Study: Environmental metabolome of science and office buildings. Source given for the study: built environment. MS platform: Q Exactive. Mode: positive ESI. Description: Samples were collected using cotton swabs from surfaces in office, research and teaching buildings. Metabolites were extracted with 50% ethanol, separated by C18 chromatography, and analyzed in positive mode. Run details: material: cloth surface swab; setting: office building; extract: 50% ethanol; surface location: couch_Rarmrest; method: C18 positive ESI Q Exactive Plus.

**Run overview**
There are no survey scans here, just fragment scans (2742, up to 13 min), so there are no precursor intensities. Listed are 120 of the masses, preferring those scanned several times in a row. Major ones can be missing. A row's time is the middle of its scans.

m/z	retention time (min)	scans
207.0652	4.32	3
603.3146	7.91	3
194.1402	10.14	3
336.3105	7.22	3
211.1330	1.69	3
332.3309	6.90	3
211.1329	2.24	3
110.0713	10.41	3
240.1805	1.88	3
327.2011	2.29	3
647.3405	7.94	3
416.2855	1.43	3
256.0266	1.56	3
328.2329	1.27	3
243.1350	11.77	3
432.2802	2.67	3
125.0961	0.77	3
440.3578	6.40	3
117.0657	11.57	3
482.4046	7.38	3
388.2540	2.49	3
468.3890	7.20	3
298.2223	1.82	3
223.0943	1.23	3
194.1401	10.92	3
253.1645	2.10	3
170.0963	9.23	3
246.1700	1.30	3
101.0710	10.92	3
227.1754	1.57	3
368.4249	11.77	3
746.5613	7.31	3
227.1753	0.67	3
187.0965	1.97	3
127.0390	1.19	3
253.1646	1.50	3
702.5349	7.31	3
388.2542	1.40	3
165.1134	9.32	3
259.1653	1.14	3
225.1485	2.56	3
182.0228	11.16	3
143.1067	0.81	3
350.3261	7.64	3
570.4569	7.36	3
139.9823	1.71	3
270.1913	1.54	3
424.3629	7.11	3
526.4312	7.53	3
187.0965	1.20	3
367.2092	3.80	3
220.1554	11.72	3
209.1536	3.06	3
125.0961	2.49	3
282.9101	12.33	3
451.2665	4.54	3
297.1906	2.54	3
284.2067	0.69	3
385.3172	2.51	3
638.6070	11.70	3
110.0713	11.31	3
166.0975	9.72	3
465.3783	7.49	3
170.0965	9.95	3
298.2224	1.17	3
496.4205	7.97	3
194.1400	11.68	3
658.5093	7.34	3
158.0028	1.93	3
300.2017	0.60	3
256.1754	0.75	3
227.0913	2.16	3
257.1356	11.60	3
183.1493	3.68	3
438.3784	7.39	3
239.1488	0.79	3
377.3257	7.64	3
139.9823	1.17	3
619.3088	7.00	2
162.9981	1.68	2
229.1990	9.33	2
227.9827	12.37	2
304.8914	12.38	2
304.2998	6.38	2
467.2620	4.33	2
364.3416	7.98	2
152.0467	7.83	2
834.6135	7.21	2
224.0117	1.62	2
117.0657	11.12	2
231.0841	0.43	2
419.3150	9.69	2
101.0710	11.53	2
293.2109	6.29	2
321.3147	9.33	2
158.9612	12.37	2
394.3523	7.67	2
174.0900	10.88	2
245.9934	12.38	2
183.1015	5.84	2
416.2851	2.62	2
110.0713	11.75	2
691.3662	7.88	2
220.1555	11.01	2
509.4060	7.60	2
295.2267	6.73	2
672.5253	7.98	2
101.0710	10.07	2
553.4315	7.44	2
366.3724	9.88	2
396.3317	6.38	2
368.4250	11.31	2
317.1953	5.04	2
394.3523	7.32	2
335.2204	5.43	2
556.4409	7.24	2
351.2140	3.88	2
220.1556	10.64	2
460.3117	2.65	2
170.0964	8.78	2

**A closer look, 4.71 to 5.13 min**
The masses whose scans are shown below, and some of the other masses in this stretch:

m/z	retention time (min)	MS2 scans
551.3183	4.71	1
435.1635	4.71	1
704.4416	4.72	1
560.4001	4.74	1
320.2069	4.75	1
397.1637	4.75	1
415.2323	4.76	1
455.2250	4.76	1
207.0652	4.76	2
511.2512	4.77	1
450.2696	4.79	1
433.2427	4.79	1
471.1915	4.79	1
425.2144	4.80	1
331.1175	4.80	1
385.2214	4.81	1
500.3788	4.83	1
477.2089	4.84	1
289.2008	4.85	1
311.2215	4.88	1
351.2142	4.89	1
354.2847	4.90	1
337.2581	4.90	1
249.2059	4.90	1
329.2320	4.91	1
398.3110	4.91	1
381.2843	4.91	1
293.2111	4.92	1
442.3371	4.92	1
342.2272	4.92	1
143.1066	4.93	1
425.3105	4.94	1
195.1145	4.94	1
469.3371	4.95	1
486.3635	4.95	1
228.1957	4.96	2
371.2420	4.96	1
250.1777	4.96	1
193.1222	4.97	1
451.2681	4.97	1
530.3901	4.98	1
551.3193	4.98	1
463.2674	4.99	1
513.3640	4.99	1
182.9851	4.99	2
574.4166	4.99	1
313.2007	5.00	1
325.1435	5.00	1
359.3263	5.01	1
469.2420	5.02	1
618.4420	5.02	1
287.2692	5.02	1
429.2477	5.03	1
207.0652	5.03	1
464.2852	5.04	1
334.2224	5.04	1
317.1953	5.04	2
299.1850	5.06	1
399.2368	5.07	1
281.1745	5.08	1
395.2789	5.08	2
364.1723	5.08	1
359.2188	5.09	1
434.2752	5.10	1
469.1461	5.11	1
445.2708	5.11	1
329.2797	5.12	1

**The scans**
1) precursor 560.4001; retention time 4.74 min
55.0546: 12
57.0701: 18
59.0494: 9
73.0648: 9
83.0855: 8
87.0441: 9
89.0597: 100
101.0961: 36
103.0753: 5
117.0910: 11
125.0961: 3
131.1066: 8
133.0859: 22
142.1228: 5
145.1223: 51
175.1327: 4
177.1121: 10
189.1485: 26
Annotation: Best ion formula, uncertain: C26H58NO11+.
Peak assignments: 189.1485 = C10H21O3+; 177.1121 = C8H17O4+; 145.1223 = C8H17O2+; 133.0859 = C6H13O3+; 131.1066 = C7H15O2+; 117.0910 = C6H13O2+; 103.0753 = C5H11O2+; 101.0961 = C6H13O+; 89.0597 = C4H9O2+; 87.0441 = C4H7O2+; 83.0855 = C6H11+; 73.0648 = C4H9O+; 59.0494 = C3H7O+; 57.0701 = C4H9+; 55.0546 = C4H7+

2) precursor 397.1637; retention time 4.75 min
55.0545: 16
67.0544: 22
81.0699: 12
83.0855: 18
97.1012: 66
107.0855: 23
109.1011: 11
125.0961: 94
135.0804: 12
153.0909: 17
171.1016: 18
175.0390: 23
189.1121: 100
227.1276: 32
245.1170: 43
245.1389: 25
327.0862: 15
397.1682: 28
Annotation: Best ion formula, uncertain: C23H25O6+.
Peak assignments: 397.1682 = C23H25O6+ precursor; 327.0862 = C18H15O6+ (loss of C5H10); 245.1170 = C15H17O3+; 227.1276 = C12H19O4+; 189.1121 = C9H17O4+; 175.0390 = C10H7O3+; 171.1016 = C9H15O3+; 153.0909 = C9H13O2+; 135.0804 = C9H11O+; 125.0961 = C8H13O+; 109.1011 = C8H13+; 107.0855 = C8H11+; 97.1012 = C7H13+; 83.0855 = C6H11+; 81.0699 = C6H9+; 67.0544 = C5H7+; 55.0545 = C4H7+

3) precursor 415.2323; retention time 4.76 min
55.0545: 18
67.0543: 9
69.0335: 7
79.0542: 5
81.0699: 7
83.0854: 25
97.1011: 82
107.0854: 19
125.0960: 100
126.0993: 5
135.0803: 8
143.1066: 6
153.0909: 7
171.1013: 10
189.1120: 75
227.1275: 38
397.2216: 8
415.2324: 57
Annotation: Composition C21H35O8+; not identified further.
Peak assignments: 415.2324 = C21H35O8+ precursor; 397.2216 = C21H33O7+ (loss of H2O); 227.1275 = C12H19O4+; 189.1120 = C9H17O4+; 171.1013 = C9H15O3+; 153.0909 = C9H13O2+; 143.1066 = C8H15O2+; 135.0803 = C9H11O+; 125.0960 = C8H13O+; 107.0854 = C8H11+; 97.1011 = C7H13+; 83.0854 = C6H11+; 81.0699 = C6H9+; 79.0542 = C6H7+; 69.0335 = C4H5O+; 67.0543 = C5H7+; 55.0545 = C4H7+

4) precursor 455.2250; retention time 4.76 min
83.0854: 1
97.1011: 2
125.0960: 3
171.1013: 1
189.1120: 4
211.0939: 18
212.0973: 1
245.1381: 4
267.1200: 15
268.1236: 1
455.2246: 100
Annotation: Best ion formula, uncertain: C21H36NaO9+.
Peak assignments: 455.2246 = C21H36NaO9+ precursor; 267.1200 = C12H20NaO5+; 245.1381 = C12H21O5+; 211.0939 = C9H16NaO4+; 189.1120 = C9H17O4+; 171.1013 = C9H15O3+; 125.0960 = C8H13O+; 97.1011 = C7H13+

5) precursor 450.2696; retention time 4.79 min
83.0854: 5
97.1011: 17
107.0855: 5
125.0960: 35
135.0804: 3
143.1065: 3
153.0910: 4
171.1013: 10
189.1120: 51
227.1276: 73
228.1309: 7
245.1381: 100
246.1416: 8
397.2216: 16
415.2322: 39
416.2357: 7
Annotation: Best ion formula, uncertain: C21H40NO9+.
Peak assignments: 415.2322 = C21H35O8+ (loss of H2O + NH3); 397.2216 = C21H33O7+ (loss of 2 H2O + NH3); 245.1381 = C12H21O5+; 227.1276 = C12H19O4+; 189.1120 = C9H17O4+; 171.1013 = C9H15O3+; 125.0960 = C8H13O+; 107.0855 = C8H11+; 97.1011 = C7H13+; 83.0854 = C6H11+

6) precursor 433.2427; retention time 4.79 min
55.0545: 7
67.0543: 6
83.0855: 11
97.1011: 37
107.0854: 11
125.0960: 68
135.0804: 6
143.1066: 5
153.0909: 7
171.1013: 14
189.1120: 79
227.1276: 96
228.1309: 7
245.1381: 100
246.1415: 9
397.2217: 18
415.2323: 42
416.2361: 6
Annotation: Best ion formula, uncertain: C21H37O9+.
Peak assignments: 415.2323 = C21H35O8+ (loss of H2O); 397.2217 = C21H33O7+ (loss of 2 H2O); 245.1381 = C12H21O5+; 227.1276 = C12H19O4+; 189.1120 = C9H17O4+; 171.1013 = C9H15O3+; 153.0909 = C9H13O2+; 143.1066 = C8H15O2+; 135.0804 = C9H11O+; 125.0960 = C8H13O+; 107.0854 = C8H11+; 97.1011 = C7H13+; 83.0855 = C6H11+; 67.0543 = C5H7+; 55.0545 = C4H7+

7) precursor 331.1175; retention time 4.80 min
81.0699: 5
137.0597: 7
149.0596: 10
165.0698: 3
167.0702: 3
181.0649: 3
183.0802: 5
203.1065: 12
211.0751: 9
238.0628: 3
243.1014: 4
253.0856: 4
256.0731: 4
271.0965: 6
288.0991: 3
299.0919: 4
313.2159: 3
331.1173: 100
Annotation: Ion C18H19O6+; neutral C18H18O6, RDBE 10; structure open.
Peak assignments: 331.1173 = C18H19O6+ precursor; 299.0919 = C17H15O5+ (loss of CH4O); 288.0991 = C16H16O5+•; 271.0965 = C16H15O4+ (loss of C2H4O2); 256.0731 = C15H12O4+•; 253.0856 = C16H13O3+ (loss of C2H6O3); 243.1014 = C15H15O3+ (loss of C3H4O3); 238.0628 = C15H10O3+•; 211.0751 = C14H11O2+; 203.1065 = C13H15O2+; 183.0802 = C13H11O+; 181.0649 = C13H9O+; 167.0702 = C9H11O3+; 165.0698 = C13H9+; 149.0596 = C9H9O2+; 137.0597 = C8H9O2+; 81.0699 = C6H9+

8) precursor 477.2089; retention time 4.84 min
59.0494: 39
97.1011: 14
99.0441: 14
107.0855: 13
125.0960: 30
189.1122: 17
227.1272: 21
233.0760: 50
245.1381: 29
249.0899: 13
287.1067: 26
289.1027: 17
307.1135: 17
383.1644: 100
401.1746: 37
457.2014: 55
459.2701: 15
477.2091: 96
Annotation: Fragments with one fitting formula: 125.0960 C8H13O+, 107.0855 C8H11+, 99.0441 C5H7O2+, 97.1011 C7H13+, 59.0494 C3H7O+.

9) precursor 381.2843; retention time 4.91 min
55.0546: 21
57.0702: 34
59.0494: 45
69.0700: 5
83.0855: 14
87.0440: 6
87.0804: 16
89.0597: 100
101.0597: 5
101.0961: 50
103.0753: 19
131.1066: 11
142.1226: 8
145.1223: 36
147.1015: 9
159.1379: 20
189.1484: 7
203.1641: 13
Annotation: Ion C19H41O7+, likely [M+H]+ of C19H40O7; structure open. Likely class: Organooxygen compounds.
Peak assignments: 203.1641 = C11H23O3+; 189.1484 = C10H21O3+; 159.1379 = C9H19O2+; 147.1015 = C7H15O3+; 145.1223 = C8H17O2+; 131.1066 = C7H15O2+; 103.0753 = C5H11O2+; 101.0961 = C6H13O+; 101.0597 = C5H9O2+; 89.0597 = C4H9O2+; 87.0804 = C5H11O+; 87.0440 = C4H7O2+; 83.0855 = C6H11+; 69.0700 = C5H9+; 59.0494 = C3H7O+; 57.0702 = C4H9+; 55.0546 = C4H7+

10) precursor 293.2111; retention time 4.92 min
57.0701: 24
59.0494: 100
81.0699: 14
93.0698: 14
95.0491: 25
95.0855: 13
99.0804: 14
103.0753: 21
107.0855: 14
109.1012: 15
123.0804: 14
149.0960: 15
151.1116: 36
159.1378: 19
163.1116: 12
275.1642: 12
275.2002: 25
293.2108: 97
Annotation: Composition C18H29O3+; not identified further.
Peak assignments: 293.2108 = C18H29O3+ precursor; 275.2002 = C18H27O2+ (loss of H2O); 163.1116 = C11H15O+; 159.1378 = C9H19O2+; 151.1116 = C10H15O+; 149.0960 = C10H13O+; 123.0804 = C8H11O+; 109.1012 = C8H13+; 107.0855 = C8H11+; 103.0753 = C5H11O2+; 99.0804 = C6H11O+; 95.0855 = C7H11+; 95.0491 = C6H7O+; 93.0698 = C7H9+; 81.0699 = C6H9+; 59.0494 = C3H7O+; 57.0701 = C4H9+

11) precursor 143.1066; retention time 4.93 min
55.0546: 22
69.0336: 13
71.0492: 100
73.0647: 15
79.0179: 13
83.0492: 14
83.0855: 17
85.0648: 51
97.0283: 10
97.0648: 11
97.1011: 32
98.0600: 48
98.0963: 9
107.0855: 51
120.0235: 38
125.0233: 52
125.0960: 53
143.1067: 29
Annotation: Composition C8H15O2+; not identified further.
Peak assignments: 143.1067 = C8H15O2+ precursor; 125.0960 = C8H13O+ (loss of H2O); 107.0855 = C8H11+ (loss of 2 H2O); 97.1011 = C7H13+ (loss of CH2O2); 97.0648 = C6H9O+ (loss of C2H6O); 85.0648 = C5H9O+ (loss of C3H6O); 83.0855 = C6H11+ (loss of C2H4O2); 83.0492 = C5H7O+ (loss of C3H8O); 73.0647 = C4H9O+ (loss of C4H6O); 71.0492 = C4H7O+ (loss of C4H8O); 69.0336 = C4H5O+ (loss of C4H10O); 55.0546 = C4H7+ (loss of C4H8O2)

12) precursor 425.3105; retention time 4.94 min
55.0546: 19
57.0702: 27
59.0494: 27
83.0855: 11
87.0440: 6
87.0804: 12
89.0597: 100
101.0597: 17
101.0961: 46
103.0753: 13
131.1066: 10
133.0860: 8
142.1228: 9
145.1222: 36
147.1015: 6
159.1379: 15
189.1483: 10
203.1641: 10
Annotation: Ion C21H45O8+, likely [M+H]+ of C21H44O8; structure open.
Peak assignments: 203.1641 = C11H23O3+; 189.1483 = C10H21O3+; 159.1379 = C9H19O2+; 147.1015 = C7H15O3+; 145.1222 = C8H17O2+; 133.0860 = C6H13O3+; 131.1066 = C7H15O2+; 103.0753 = C5H11O2+; 101.0961 = C6H13O+; 101.0597 = C5H9O2+; 89.0597 = C4H9O2+; 87.0804 = C5H11O+; 87.0440 = C4H7O2+; 83.0855 = C6H11+; 59.0494 = C3H7O+; 57.0702 = C4H9+; 55.0546 = C4H7+

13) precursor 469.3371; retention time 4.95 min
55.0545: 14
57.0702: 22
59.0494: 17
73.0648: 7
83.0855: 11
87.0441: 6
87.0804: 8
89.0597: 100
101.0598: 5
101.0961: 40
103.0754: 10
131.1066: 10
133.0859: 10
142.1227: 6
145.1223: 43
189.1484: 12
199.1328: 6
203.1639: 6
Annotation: Composition C23H49O9+; not identified further.
Peak assignments: 203.1639 = C11H23O3+; 199.1328 = C11H19O3+; 189.1484 = C10H21O3+; 145.1223 = C8H17O2+; 133.0859 = C6H13O3+; 131.1066 = C7H15O2+; 103.0754 = C5H11O2+; 101.0961 = C6H13O+; 101.0598 = C5H9O2+; 89.0597 = C4H9O2+; 87.0804 = C5H11O+; 87.0441 = C4H7O2+; 83.0855 = C6H11+; 73.0648 = C4H9O+; 59.0494 = C3H7O+; 57.0702 = C4H9+; 55.0545 = C4H7+

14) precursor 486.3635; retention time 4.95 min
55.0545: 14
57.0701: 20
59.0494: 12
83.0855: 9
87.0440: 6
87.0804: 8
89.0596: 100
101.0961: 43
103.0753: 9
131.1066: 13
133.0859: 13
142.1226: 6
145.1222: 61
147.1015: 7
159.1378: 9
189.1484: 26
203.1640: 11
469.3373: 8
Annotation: Ion C23H52NO9+, likely [M+NH4]+ of C23H48O9; structure open. Likely class: Organooxygen compounds.
Ranked candidates for C23H48O9 [M+NH4]+: CCCCOCCOCCOCCOCCOCCOCCOCCOCCOC(C)C: 0.11; CCCCOCCOCCOCCOCCOCC(O)COCCOCCOCCCC: 0.06; CCCCOCCOCCOCCOCCOCCOCCOCCOCCOCCC (in silico): 0.03; none of these: 0.80
Peak assignments: 469.3373 = C23H49O9+ (loss of NH3); 203.1640 = C11H23O3+; 189.1484 = C10H21O3+; 159.1378 = C9H19O2+; 147.1015 = C7H15O3+; 145.1222 = C8H17O2+; 133.0859 = C6H13O3+; 131.1066 = C7H15O2+; 103.0753 = C5H11O2+; 101.0961 = C6H13O+; 89.0596 = C4H9O2+; 87.0804 = C5H11O+; 87.0440 = C4H7O2+; 83.0855 = C6H11+; 59.0494 = C3H7O+; 57.0701 = C4H9+; 55.0545 = C4H7+

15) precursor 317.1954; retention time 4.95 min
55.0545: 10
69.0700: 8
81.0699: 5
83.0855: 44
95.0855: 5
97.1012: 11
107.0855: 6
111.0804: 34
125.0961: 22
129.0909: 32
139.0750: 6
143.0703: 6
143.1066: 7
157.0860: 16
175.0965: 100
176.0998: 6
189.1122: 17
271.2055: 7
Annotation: Ion C16H29O6+, likely [M+H]+ of C16H28O6; structure open.
Ranked candidates for C16H28O6 [M+H]+: O=C(O)CCCCCCCOC(=O)CCCCCCC(=O)O (in silico): 0.14; CCC(CCCC(=O)O)COC(=O)CCCCCCC(=O)O (in silico): 0.04; none of these: 0.82
Peak assignments: 189.1122 = C9H17O4+; 175.0965 = C8H15O4+; 157.0860 = C8H13O3+; 143.1066 = C8H15O2+; 143.0703 = C7H11O3+; 139.0750 = C8H11O2+; 129.0909 = C7H13O2+; 125.0961 = C8H13O+; 111.0804 = C7H11O+; 107.0855 = C8H11+; 97.1012 = C7H13+; 95.0855 = C7H11+; 83.0855 = C6H11+; 81.0699 = C6H9+; 69.0700 = C5H9+; 55.0545 = C4H7+

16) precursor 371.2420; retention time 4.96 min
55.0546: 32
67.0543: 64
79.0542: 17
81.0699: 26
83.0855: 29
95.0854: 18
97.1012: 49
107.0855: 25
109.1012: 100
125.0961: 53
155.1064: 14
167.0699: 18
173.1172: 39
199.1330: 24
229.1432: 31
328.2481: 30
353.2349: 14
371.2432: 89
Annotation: Ion C20H35O6+, likely [M+H]+ of C20H34O6; structure open.
Peak assignments: 371.2432 = C20H35O6+ precursor; 229.1432 = C12H21O4+; 199.1330 = C11H19O3+; 173.1172 = C9H17O3+; 167.0699 = C9H11O3+; 155.1064 = C9H15O2+; 125.0961 = C8H13O+; 109.1012 = C8H13+; 107.0855 = C8H11+; 97.1012 = C7H13+; 95.0854 = C7H11+; 83.0855 = C6H11+; 81.0699 = C6H9+; 79.0542 = C6H7+; 67.0543 = C5H7+; 55.0546 = C4H7+

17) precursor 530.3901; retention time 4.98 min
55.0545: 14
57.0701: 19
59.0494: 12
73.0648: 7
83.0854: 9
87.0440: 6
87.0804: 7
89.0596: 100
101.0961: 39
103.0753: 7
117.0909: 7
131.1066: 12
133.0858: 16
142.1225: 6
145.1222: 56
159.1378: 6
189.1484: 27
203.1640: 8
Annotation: Ion C25H56NO10+, likely [M+NH4]+ of C25H52O10; structure open. Likely class: Organooxygen compounds.
Ranked candidates for C25H52O10 [M+NH4]+: CCCCOCCOCCOCCOCCOCCOCCOCCOCCOCCOC(C)C: 0.07; CCCCOCCOCCOCCOCCOCCOCCOCCOCCOCCOCCC (in silico): 0.03; none of these: 0.90
Peak assignments: 203.1640 = C11H23O3+; 189.1484 = C10H21O3+; 159.1378 = C9H19O2+; 145.1222 = C8H17O2+; 133.0858 = C6H13O3+; 131.1066 = C7H15O2+; 117.0909 = C6H13O2+; 103.0753 = C5H11O2+; 101.0961 = C6H13O+; 89.0596 = C4H9O2+; 87.0804 = C5H11O+; 87.0440 = C4H7O2+; 83.0854 = C6H11+; 73.0648 = C4H9O+; 59.0494 = C3H7O+; 57.0701 = C4H9+; 55.0545 = C4H7+

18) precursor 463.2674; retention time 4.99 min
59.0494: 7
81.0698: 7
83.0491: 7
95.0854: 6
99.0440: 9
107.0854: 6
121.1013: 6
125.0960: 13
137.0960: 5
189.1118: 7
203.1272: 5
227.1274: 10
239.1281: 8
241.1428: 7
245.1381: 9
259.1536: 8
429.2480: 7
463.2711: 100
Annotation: Elutes with scan 12, and together they fit one molecule, C21H44O8, as [M+H]+ there and [M+K]+ here. Going by this scan only: Fragments with one fitting formula: 137.0960 C9H13O+, 125.0960 C8H13O+, 121.1013 C9H13+, 107.0854 C8H11+, 99.0440 C5H7O2+, 95.0854 C7H11+, 83.0491 C5H7O+, 81.0698 C6H9+, 59.0494 C3H7O+. Tentative formulas, best first: C26H39O7+ 0.27.

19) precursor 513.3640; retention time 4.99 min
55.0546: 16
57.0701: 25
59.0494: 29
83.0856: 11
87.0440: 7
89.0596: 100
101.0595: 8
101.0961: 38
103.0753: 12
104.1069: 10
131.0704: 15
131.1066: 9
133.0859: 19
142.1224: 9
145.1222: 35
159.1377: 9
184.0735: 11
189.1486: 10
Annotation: Elutes with scan 17, and together they fit one molecule, C25H52O10, as [M+NH4]+ there and [M+H]+ here. So this ion is probably C25H53O10+.
Peak assignments: 189.1486 = C10H21O3+; 159.1377 = C9H19O2+; 145.1222 = C8H17O2+; 133.0859 = C6H13O3+; 131.1066 = C7H15O2+; 131.0704 = C6H11O3+; 103.0753 = C5H11O2+; 101.0961 = C6H13O+; 101.0595 = C5H9O2+; 89.0596 = C4H9O2+; 87.0440 = C4H7O2+; 83.0856 = C6H11+; 59.0494 = C3H7O+; 57.0701 = C4H9+; 55.0546 = C4H7+

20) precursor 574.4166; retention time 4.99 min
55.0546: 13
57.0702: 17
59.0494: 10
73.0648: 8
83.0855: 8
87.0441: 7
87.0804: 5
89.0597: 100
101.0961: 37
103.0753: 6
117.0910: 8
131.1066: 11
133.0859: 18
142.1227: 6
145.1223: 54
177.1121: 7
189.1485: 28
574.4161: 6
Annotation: Ion C27H60NO11+, likely [M+NH4]+ of C27H56O11; structure open. Likely class: Organooxygen compounds.
Ranked candidates for C27H56O11 [M+NH4]+: CCCCOCCOCCOCCOCCOCCOCCOCCOCCOCCOCCOC(C)C: 0.21; CCCCOCCOCCOCCOCCOCCOCCOCCOCCOCCOCCOCCC: 0.06; none of these: 0.73
Peak assignments: 574.4161 = C27H60NO11+ precursor; 189.1485 = C10H21O3+; 177.1121 = C8H17O4+; 145.1223 = C8H17O2+; 133.0859 = C6H13O3+; 131.1066 = C7H15O2+; 117.0910 = C6H13O2+; 103.0753 = C5H11O2+; 101.0961 = C6H13O+; 89.0597 = C4H9O2+; 87.0804 = C5H11O+; 87.0441 = C4H7O2+; 83.0855 = C6H11+; 73.0648 = C4H9O+; 59.0494 = C3H7O+; 57.0702 = C4H9+; 55.0546 = C4H7+

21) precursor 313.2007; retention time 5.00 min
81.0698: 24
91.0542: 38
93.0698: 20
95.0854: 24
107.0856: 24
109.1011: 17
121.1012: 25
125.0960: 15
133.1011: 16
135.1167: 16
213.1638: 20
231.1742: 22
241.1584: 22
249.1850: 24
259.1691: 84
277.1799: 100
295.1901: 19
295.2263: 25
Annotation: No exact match. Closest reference: FA 18:2;O3 ([M+H-H2O]+ 311.2217), shifted by +1.9793 (+O -CH2). That gives C17H29O5+. The formula is firmer than the structure.
Peak assignments: 295.1901 = C17H27O4+ (loss of H2O); 277.1799 = C17H25O3+ (loss of 2 H2O); 259.1691 = C17H23O2+ (loss of 3 H2O); 241.1584 = C17H21O+; 231.1742 = C16H23O+; 135.1167 = C10H15+; 133.1011 = C10H13+; 125.0960 = C8H13O+; 121.1012 = C9H13+; 109.1011 = C8H13+; 107.0856 = C8H11+; 95.0854 = C7H11+; 93.0698 = C7H9+; 91.0542 = C7H7+; 81.0698 = C6H9+

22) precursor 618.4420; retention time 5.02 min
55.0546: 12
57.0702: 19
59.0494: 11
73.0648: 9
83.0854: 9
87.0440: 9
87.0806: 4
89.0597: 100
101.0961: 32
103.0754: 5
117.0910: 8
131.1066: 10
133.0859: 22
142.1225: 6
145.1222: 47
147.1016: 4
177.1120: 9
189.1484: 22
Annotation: Ion C29H64NO12+, likely [M+NH4]+ of C29H60O12; structure open. Likely class: Organooxygen compounds.
Ranked candidates for C29H60O12 [M+NH4]+: CCCCOCCOCCOCCOCCOCCOCCOCCOCCOCCOCCOCCOC(C)C: 0.31; CCCCOCCOCCOCCOCCOCCOCCOCCOCCOCCOCCOCCOCCC (in silico): 0.04; none of these: 0.65
Peak assignments: 189.1484 = C10H21O3+; 177.1120 = C8H17O4+; 145.1222 = C8H17O2+; 133.0859 = C6H13O3+; 131.1066 = C7H15O2+; 117.0910 = C6H13O2+; 103.0754 = C5H11O2+; 101.0961 = C6H13O+; 89.0597 = C4H9O2+; 87.0440 = C4H7O2+; 83.0854 = C6H11+; 73.0648 = C4H9O+; 59.0494 = C3H7O+; 57.0702 = C4H9+; 55.0546 = C4H7+

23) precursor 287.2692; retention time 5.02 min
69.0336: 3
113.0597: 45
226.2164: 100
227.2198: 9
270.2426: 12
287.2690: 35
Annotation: Ion C16H35N2O2+, likely [M+H]+ of C16H34N2O2; structure open.
Peak assignments: 287.2690 = C16H35N2O2+ precursor; 270.2426 = C16H32NO2+ (loss of NH3); 226.2164 = C14H28NO+ (loss of C2H7NO); 113.0597 = C6H9O2+

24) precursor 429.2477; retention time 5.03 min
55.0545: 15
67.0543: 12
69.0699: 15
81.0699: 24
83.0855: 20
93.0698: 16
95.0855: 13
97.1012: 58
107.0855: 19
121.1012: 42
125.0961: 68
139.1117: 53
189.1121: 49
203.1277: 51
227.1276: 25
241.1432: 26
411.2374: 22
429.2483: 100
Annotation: Composition C22H37O8+; not identified further.
Peak assignments: 429.2483 = C22H37O8+ precursor; 411.2374 = C22H35O7+ (loss of H2O); 241.1432 = C13H21O4+; 227.1276 = C12H19O4+; 203.1277 = C10H19O4+; 189.1121 = C9H17O4+; 139.1117 = C9H15O+; 125.0961 = C8H13O+; 121.1012 = C9H13+; 107.0855 = C8H11+; 97.1012 = C7H13+; 95.0855 = C7H11+; 93.0698 = C7H9+; 83.0855 = C6H11+; 81.0699 = C6H9+; 69.0699 = C5H9+; 67.0543 = C5H7+; 55.0545 = C4H7+

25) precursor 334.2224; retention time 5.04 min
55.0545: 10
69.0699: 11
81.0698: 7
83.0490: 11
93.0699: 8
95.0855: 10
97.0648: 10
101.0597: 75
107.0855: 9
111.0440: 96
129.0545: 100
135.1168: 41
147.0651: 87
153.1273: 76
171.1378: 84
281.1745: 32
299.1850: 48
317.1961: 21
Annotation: Appears at about the same time as scan 15, and together they fit one molecule, C16H28O6, as [M+H]+ there and [M+NH4]+ here. The ion is then C16H32NO6+.
Ranked candidates for C16H28O6 [M+NH4]+: O=C(O)CCCCCCCCCOC(=O)CCCCC(=O)O (in silico): 0.17; none of these: 0.83
Peak assignments: 317.1961 = C16H29O6+ (loss of NH3); 299.1850 = C16H27O5+ (loss of H2O + NH3); 281.1745 = C16H25O4+ (loss of 2 H2O + NH3); 171.1378 = C10H19O2+; 153.1273 = C10H17O+; 147.0651 = C6H11O4+; 135.1168 = C10H15+; 129.0545 = C6H9O3+; 111.0440 = C6H7O2+; 107.0855 = C8H11+; 101.0597 = C5H9O2+; 97.0648 = C6H9O+; 95.0855 = C7H11+; 93.0699 = C7H9+; 83.0490 = C5H7O+; 81.0698 = C6H9+; 69.0699 = C5H9+; 55.0545 = C4H7+

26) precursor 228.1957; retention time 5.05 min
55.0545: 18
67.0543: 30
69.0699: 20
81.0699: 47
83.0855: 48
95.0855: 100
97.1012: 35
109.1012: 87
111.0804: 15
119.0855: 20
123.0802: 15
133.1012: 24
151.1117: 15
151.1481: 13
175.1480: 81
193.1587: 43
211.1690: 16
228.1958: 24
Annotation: Composition C13H26NO2+; not identified further.
Peak assignments: 228.1958 = C13H26NO2+ precursor; 211.1690 = C13H23O2+ (loss of NH3); 193.1587 = C13H21O+ (loss of H2O + NH3); 175.1480 = C13H19+ (loss of 2 H2O + NH3); 151.1481 = C11H19+ (loss of C2H7NO2); 151.1117 = C10H15O+; 133.1012 = C10H13+; 123.0802 = C8H11O+; 119.0855 = C9H11+; 111.0804 = C7H11O+; 109.1012 = C8H13+; 97.1012 = C7H13+; 95.0855 = C7H11+; 83.0855 = C6H11+; 81.0699 = C6H9+; 69.0699 = C5H9+; 67.0543 = C5H7+; 55.0545 = C4H7+

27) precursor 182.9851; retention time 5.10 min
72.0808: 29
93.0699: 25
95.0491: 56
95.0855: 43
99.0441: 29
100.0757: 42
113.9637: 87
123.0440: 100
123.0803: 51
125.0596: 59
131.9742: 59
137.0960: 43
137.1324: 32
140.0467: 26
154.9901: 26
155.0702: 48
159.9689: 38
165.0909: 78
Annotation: Probably not a sample metabolite as such: iron adduct ion, FeC5H7N2O2+.

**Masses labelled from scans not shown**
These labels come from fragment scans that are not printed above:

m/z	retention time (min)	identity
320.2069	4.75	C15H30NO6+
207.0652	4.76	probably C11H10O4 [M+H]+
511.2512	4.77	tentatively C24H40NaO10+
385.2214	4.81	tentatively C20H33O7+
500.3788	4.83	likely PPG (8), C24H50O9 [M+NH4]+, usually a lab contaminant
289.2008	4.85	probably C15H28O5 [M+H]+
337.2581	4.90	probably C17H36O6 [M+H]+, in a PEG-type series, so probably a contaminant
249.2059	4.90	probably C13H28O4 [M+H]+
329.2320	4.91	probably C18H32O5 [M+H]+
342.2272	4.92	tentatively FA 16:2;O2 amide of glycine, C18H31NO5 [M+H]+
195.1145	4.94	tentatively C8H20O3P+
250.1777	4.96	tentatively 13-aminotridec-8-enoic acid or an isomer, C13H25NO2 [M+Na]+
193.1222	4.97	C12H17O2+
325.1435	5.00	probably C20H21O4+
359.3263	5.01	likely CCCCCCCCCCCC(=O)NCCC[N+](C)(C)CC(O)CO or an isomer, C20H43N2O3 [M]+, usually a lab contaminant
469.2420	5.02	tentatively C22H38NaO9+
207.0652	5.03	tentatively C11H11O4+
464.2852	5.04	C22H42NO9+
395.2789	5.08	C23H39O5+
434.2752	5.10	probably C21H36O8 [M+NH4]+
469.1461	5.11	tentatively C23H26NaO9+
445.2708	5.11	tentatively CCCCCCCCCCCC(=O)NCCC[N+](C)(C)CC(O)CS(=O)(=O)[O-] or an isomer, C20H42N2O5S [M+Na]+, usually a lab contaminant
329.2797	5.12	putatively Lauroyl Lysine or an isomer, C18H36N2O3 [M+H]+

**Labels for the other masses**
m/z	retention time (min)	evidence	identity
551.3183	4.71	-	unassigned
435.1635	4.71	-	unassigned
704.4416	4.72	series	probably an ethoxylated polymer, in a series with steps of C2H4O
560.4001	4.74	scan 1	tentatively C26H58NO11+, in a PEG-type series, so probably a contaminant
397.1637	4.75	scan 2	tentatively C23H25O6+
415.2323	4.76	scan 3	C21H35O8+
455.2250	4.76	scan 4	tentatively C21H36NaO9+
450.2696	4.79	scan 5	tentatively C21H40NO9+
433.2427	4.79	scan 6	tentatively C21H37O9+
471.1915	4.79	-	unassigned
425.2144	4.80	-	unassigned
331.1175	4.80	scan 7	C18H19O6+
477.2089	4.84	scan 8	unassigned
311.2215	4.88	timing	probably [M+H-H2O]+ of the molecule that gives 329.2320 (C18H32O5)
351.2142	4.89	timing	probably [M+Na]+ of the molecule that gives 329.2320 (C18H32O5)
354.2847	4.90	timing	probably [M+NH4]+ of the molecule that gives 337.2581 (C17H36O6), in a PEG-type series, so probably a contaminant
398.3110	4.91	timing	probably [M+NH4]+ of the molecule that gives 381.2843 (C19H40O7), in a PEG-type series, so probably a contaminant
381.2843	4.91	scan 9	probably C19H40O7 [M+H]+, in a PEG-type series, so probably a contaminant
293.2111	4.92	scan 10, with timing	probably [M+H-2H2O]+ of the molecule that gives 329.2320 (C18H32O5)
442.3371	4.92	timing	probably [M+NH4]+ of the molecule that gives 425.3105 (C21H44O8), in a PEG-type series, so probably a contaminant
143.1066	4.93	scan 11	C8H15O2+
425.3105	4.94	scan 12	probably C21H44O8 [M+H]+, in a PEG-type series, so probably a contaminant
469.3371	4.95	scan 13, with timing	probably [M+H]+ of the molecule that gives 486.3635 (C23H48O9), in a PEG-type series, so probably a contaminant
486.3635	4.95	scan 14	probably C23H48O9 [M+NH4]+, in a PEG-type series, so probably a contaminant
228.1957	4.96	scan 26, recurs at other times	C13H26NO2+ (perhaps background, or a peak's tail)
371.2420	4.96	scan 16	probably C20H34O6 [M+H]+
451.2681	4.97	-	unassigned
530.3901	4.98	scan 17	probably C25H52O10 [M+NH4]+, in a PEG-type series, so probably a contaminant
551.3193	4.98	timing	probably [M+K]+ of the molecule that gives 530.3901 (C25H52O10), in a PEG-type series, so probably a contaminant
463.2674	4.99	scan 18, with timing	probably [M+K]+ of the molecule that gives 425.3105 (C21H44O8), in a PEG-type series, so probably a contaminant
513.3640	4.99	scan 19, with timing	probably [M+H]+ of the molecule that gives 530.3901 (C25H52O10), in a PEG-type series, so probably a contaminant
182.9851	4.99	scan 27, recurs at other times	probably an iron adduct ion (perhaps background, or a peak's tail)
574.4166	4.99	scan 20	probably C27H56O11 [M+NH4]+, in a PEG-type series, so probably a contaminant
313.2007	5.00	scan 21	C17H29O5+
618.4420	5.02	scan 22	probably C29H60O12 [M+NH4]+, in a PEG-type series, so probably a contaminant
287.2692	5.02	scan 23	probably C16H34N2O2 [M+H]+
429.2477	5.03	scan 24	C22H37O8+
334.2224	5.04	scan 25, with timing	probably [M+NH4]+ of the molecule that gives 317.1953 (C16H28O6)
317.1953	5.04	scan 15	probably C16H28O6 [M+H]+
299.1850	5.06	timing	probably [M+H-H2O]+ of the molecule that gives 317.1953 (C16H28O6)
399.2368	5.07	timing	probably [M+H-H2O]+ of the molecule that gives 434.2752 (C21H36O8)
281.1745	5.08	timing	probably [M+H-2H2O]+ of the molecule that gives 317.1953 (C16H28O6)
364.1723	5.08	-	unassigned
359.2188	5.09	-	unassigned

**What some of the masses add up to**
- At 4.90 min, 2 masses probably come from one molecule, C17H36O6, in a PEG-type series, so probably a contaminant: 337.2581 [M+H]+ and 354.2847 [M+NH4]+.
- At 4.91 min, 4 masses probably come from one molecule, C18H32O5: 329.2320 [M+H]+, 351.2142 [M+Na]+, 311.2215 [M+H-H2O]+ and 293.2111 [M+H-2H2O]+.
- At 4.91 min, 2 masses probably come from one molecule, C19H40O7, in a PEG-type series, so probably a contaminant: 381.2843 [M+H]+ and 398.3110 [M+NH4]+.
- At 4.94 min, 3 masses probably come from one molecule, C21H44O8, in a PEG-type series, so probably a contaminant: 425.3105 [M+H]+, 442.3371 [M+NH4]+ and 463.2674 [M+K]+.
- At 4.95 min, 2 masses probably come from one molecule, C23H48O9, in a PEG-type series, so probably a contaminant: 486.3635 [M+NH4]+ and 469.3371 [M+H]+.
- At 4.98 min, 3 masses probably come from one molecule, C25H52O10, in a PEG-type series, so probably a contaminant: 530.3901 [M+NH4]+, 513.3640 [M+H]+ and 551.3193 [M+K]+.
- At 5.04 min, 4 masses probably come from one molecule, C16H28O6: 317.1953 [M+H]+, 334.2224 [M+NH4]+, 299.1850 [M+H-H2O]+ and 281.1745 [M+H-2H2O]+.
- At 5.10 min, 2 masses probably come from one molecule, C21H36O8: 434.2752 [M+NH4]+ and 399.2368 [M+H-H2O]+.